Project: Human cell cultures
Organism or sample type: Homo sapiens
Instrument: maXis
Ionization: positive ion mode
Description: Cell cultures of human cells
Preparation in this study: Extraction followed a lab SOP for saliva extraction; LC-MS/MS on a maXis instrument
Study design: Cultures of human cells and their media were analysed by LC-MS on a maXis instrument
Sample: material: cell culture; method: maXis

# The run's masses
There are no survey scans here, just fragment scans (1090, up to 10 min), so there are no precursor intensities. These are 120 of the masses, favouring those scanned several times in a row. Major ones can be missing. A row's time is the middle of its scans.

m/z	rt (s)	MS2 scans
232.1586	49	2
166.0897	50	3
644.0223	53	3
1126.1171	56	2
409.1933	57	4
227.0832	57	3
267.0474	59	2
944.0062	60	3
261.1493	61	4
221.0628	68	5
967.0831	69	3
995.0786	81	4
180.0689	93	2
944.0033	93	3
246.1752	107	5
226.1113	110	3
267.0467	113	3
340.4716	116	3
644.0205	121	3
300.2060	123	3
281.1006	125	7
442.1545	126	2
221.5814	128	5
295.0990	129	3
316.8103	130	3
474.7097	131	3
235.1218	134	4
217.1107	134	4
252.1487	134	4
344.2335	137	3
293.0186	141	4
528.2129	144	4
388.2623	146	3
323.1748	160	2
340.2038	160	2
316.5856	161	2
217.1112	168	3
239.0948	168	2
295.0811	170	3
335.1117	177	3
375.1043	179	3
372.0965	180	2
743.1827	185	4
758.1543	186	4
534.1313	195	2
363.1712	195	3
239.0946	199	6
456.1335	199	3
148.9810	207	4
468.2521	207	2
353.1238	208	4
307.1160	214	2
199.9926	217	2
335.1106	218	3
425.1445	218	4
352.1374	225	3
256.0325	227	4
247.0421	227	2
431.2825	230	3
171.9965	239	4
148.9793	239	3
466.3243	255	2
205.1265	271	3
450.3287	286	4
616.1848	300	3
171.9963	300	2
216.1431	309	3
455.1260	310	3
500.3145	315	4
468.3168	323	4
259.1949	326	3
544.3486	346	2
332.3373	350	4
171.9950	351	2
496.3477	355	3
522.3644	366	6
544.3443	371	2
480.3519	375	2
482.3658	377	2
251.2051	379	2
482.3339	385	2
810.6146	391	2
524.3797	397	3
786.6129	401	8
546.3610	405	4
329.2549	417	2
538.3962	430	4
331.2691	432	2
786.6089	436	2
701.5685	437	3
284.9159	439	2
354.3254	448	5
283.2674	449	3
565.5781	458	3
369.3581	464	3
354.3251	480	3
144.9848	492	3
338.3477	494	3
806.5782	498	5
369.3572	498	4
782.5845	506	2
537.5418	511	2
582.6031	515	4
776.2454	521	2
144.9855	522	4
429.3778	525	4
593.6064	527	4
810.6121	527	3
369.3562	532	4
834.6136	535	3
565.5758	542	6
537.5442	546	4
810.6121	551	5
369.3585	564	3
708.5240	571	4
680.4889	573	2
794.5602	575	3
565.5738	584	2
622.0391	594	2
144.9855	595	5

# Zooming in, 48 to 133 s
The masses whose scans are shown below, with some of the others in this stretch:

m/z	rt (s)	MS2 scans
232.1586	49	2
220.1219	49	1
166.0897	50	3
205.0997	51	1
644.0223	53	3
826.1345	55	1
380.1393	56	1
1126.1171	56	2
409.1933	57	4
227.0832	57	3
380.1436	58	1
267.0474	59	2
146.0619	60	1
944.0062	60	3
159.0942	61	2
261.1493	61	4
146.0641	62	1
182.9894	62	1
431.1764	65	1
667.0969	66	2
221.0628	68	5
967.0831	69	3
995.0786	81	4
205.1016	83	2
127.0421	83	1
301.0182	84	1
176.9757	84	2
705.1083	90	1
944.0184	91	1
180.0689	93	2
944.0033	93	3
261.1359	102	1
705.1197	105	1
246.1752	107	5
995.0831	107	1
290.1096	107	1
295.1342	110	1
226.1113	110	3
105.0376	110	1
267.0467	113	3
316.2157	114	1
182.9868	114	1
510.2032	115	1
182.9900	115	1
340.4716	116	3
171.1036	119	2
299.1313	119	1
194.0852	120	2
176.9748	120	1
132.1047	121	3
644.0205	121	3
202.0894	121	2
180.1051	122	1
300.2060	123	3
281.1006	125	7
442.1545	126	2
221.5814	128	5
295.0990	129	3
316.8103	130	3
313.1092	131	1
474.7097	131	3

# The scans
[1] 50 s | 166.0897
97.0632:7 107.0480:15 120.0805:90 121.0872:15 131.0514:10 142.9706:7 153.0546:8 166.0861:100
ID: Likely Phenylalanine, NC(Cc1ccccc1)C(=O)O (C9H11NO2, [M+H]+). Class: Carboxylic acids and derivatives.
Peaks: 107.0480: C7H7O+ (C2H5NO lost); 120.0805: C8H10N+ phenylalanine immonium; 131.0514: C9H7O+ (H2O + NH3 lost); 166.0861: C9H12NO2+ (precursor)
Possible structures for C9H11NO2 [M+H]+ (probability): Phenylalanine, NC(Cc1ccccc1)C(=O)O (89%); something else (11%)

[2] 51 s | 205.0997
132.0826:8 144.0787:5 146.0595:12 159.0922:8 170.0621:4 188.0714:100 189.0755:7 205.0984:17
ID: Likely Tryptophan, NC(Cc1c[nH]c2ccccc12)C(=O)O (C11H12N2O2, [M+H]+). Class: Indoles and derivatives.
Peaks: 132.0826: C9H10N+ (C2H3NO2 lost); 146.0595: C9H8NO+ (C2H5NO lost); 159.0922: C10H11N2+ tryptophan immonium; 170.0621: C11H8NO+ (H2O + NH3 lost); 188.0714: C11H10NO2+ (NH3 lost); 205.0984: C11H13N2O2+ (precursor)
Possible structures for C11H12N2O2 [M+H]+ (probability): Tryptophan, NC(Cc1c[nH]c2ccccc12)C(=O)O (82%); something else (18%)

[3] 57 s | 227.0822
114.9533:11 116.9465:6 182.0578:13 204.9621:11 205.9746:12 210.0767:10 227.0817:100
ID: Composition C11H12N2NaO2+; not identified further. This ion alone may not settle the call.

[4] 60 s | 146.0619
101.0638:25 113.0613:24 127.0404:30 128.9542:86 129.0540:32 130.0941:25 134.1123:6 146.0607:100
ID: Best ion formula, uncertain: C9H8NO+. This scan alone may not settle the call. Some main peaks are unassigned, so the spectrum may be mixed.

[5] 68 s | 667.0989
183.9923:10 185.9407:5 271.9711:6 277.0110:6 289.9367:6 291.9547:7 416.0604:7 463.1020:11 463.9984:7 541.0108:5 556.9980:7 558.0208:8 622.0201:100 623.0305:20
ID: No annotation.

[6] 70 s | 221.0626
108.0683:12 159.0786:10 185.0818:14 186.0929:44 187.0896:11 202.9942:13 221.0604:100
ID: Likely formula C10H9ClN4 ([M+H]+, ion C10H10ClN4+). This scan alone may not settle the call.
Peaks: 185.0818: C10H9N4+ (HCl lost); 221.0604: C10H10ClN4+ (precursor)
Possible structures for C10H9ClN4 [M+H]+ (probability): 4-N-(6-chloropyridazin-3-yl)benzene-1,4-diamine, Nc1ccc(Nc2ccc(Cl)nn2)cc1 (21%); 4-N-(5-chloropyrimidin-2-yl)benzene-1,4-diamine, Nc1ccc(Nc2ncc(Cl)cn2)cc1 (3%); something else (76%)

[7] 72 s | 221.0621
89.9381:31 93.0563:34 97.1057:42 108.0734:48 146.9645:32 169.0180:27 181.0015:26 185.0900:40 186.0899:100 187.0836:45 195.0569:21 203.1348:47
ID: Composition C10H10ClN4+; not identified further. This scan alone may not settle the call.

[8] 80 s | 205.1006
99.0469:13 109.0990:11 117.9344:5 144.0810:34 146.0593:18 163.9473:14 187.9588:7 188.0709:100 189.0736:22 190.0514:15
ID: [M+H]+ of C11H12N2O2; best candidate, uncertain: Tryptophan, NC(Cc1c[nH]c2ccccc12)C(=O)O. This scan alone may not settle the call.
Peaks: 144.0810: C10H10N+ (CH3NO2 lost); 146.0593: C9H8NO+ (C2H5NO lost); 188.0709: C11H10NO2+ (NH3 lost)
Possible structures for C11H12N2O2 [M+H]+ (probability): Tryptophan, NC(Cc1c[nH]c2ccccc12)C(=O)O (69%); something else (31%)

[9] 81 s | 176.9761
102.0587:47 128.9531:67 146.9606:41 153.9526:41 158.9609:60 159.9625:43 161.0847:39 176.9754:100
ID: Likely inorganic or metal-containing ion. This scan alone may not settle the call.

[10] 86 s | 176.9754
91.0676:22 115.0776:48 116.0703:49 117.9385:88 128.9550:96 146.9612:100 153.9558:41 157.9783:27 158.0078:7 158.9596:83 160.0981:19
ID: Likely inorganic or metal-containing ion. This scan alone may not settle the call.

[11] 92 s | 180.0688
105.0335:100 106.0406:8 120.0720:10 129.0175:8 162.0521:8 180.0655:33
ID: Best ion formula, uncertain: C9H10NO3+. This scan alone may not settle the call.
Peaks: 105.0335: C7H5O+ (C2H5NO2 lost); 180.0655: C9H10NO3+ (precursor)

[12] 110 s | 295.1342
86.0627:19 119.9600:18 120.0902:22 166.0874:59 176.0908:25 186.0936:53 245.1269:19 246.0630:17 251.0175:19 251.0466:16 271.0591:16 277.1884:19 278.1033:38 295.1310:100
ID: [M+H]+ of C14H18N2O5; best candidate, uncertain: Glutamylphenylalanine, NC(CCC(=O)NC(Cc1ccccc1)C(=O)O)C(=O)O. Class: Carboxylic acids and derivatives. This scan alone may not settle the call.
Peaks: 166.0874: C9H12NO2+; 176.0908: C7H14NO4+; 186.0936: C12H12NO+; 278.1033: C14H16NO5+ (NH3 lost); 295.1310: C14H19N2O5+ (precursor)
Possible structures for C14H18N2O5 [M+H]+ (probability): Glutamylphenylalanine, NC(CCC(=O)NC(Cc1ccccc1)C(=O)O)C(=O)O (56%); something else (44%)

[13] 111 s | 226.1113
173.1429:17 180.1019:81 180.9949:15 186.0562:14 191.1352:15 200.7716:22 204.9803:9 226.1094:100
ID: Ranked ion formulas (unconfirmed): C11H16NO4+ 0.09.

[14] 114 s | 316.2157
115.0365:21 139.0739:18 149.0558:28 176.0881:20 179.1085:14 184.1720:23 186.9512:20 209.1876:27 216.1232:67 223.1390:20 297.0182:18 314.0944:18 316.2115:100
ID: [M+H]+ of C16H29NO5; best candidate, uncertain: COC(=O)CCC(=O)OCCN1C(C)(C)CC(O)CC1(C)C.

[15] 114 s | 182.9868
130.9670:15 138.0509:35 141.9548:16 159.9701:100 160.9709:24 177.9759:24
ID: Likely inorganic or metal-containing ion.

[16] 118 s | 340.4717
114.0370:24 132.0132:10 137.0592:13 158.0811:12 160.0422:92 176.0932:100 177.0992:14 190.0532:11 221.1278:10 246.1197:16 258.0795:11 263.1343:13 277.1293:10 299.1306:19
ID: Unassigned.

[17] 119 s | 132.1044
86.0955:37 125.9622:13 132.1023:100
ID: Best ion formula, uncertain: C6H14NO2+. This scan alone may not settle the call.
Peaks: 86.0955: C5H12N+ (CH2O2 lost); 132.1023: C6H14NO2+ (precursor)
Possible structures for C6H13NO2 [M+H]+ (probability): Leucine, CC(C)CC(N)C(=O)O (10%); Isoleucine, CCC(C)C(N)C(=O)O (4%); something else (86%)

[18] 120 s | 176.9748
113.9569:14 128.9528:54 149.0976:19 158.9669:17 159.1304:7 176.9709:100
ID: Likely inorganic or metal-containing ion. This scan alone may not settle the call.

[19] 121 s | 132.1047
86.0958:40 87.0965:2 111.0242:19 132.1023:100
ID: Likely formula C6H13NO2 ([M+H]+, ion C6H14NO2+). Class: Carboxylic acids and derivatives.
Peaks: 86.0958: C5H12N+ (CH2O2 lost); 132.1023: C6H14NO2+ (precursor)
Possible structures for C6H13NO2 [M+H]+ (probability): Leucine, CC(C)CC(N)C(=O)O (6%); Isoleucine, CCC(C)C(N)C(=O)O (5%); something else (89%)

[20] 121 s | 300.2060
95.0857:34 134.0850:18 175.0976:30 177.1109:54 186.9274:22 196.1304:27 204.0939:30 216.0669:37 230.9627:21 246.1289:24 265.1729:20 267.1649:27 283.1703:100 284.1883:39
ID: Best ion formula, uncertain: C12H30NO7+. This scan alone may not settle the call. Some main peaks are unassigned, so the spectrum may be mixed.

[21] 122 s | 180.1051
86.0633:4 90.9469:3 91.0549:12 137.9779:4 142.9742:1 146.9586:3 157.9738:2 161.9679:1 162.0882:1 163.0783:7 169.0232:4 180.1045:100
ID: Mass differences fit NH3 to 163.0783.

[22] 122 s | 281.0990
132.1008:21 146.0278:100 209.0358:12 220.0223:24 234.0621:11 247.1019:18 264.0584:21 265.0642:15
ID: Ranked ion formulas (unconfirmed): C13H17N2O3S+ 0.14.

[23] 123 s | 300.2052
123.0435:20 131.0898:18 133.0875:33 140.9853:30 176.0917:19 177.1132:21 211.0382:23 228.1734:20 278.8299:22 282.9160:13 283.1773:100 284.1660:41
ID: Best ion formula, uncertain: C12H30NO7+. This scan alone may not settle the call. Some main peaks are unassigned, so the spectrum may be mixed.

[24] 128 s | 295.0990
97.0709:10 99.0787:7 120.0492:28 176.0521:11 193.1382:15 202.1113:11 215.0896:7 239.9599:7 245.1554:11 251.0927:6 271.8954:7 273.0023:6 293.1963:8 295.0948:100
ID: Best ion formula, uncertain: C14H11N6O2+. This scan alone may not settle the call.

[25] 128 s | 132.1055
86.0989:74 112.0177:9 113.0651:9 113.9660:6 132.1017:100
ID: Best ion formula, uncertain: C6H14NO2+.

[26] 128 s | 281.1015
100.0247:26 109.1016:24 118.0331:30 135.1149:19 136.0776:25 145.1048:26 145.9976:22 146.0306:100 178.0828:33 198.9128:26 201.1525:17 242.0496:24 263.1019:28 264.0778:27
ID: Unknown.

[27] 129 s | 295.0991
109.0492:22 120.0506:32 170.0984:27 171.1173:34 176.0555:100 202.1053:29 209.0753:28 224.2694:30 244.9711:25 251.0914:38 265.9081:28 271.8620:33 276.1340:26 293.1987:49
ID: Best ion formula, uncertain: C14H11N6O2+. This scan alone may not settle the call.

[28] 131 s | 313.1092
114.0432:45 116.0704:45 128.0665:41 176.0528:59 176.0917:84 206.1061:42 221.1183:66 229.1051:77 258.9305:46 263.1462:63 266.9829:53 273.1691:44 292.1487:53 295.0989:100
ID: Mass differences fit H2O to 295.0989. Low-mass fragments fit 116.0704 C5H10NO2+.

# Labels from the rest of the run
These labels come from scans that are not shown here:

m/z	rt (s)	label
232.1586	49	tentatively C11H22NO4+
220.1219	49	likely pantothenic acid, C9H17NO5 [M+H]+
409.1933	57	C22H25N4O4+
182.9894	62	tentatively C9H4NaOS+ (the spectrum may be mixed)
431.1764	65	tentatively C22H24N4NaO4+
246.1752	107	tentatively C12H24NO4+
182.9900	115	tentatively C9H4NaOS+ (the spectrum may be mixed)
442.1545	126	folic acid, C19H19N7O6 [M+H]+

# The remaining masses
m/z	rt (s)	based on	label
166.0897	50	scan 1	likely Phenylalanine, C9H11NO2 [M+H]+
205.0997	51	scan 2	likely Tryptophan, C11H12N2O2 [M+H]+
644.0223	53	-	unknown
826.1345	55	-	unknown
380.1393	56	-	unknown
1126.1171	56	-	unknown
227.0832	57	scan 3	probably C11H12N2NaO2+
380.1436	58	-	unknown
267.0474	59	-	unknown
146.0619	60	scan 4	tentatively C9H8NO+ (the spectrum may be mixed)
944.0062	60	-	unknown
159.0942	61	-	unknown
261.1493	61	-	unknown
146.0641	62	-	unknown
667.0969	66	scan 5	unknown
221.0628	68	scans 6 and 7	probably C10H9ClN4 [M+H]+
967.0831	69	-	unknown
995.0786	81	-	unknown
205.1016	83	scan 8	tentatively Tryptophan, C11H12N2O2 [M+H]+
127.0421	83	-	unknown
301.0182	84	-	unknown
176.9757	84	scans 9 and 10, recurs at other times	probably an inorganic or metal-containing ion (perhaps background, or a peak's tail)
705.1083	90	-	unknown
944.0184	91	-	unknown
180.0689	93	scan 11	tentatively C9H10NO3+
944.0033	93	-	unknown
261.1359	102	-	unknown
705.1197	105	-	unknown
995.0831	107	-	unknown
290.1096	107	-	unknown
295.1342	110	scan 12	tentatively Glutamylphenylalanine, C14H18N2O5 [M+H]+
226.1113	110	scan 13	unknown
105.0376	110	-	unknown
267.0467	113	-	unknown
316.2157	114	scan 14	tentatively COC(=O)CCC(=O)OCCN1C(C)(C)CC(O)CC1(C)C, C16H29NO5 [M+H]+, usually a lab contaminant
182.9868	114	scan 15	probably an inorganic or metal-containing ion
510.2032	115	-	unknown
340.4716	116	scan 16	unknown
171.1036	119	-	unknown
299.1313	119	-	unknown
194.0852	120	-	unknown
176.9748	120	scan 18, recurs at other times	probably an inorganic or metal-containing ion (perhaps background, or a peak's tail)
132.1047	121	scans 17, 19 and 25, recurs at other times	probably C6H13NO2 [M+H]+ (perhaps background, or a peak's tail)
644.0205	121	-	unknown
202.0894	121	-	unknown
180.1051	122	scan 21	unknown
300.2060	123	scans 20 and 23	tentatively C12H30NO7+ (the spectrum may be mixed)
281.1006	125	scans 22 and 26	unknown
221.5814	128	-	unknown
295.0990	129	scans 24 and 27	tentatively C14H11N6O2+
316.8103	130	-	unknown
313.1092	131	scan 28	unknown
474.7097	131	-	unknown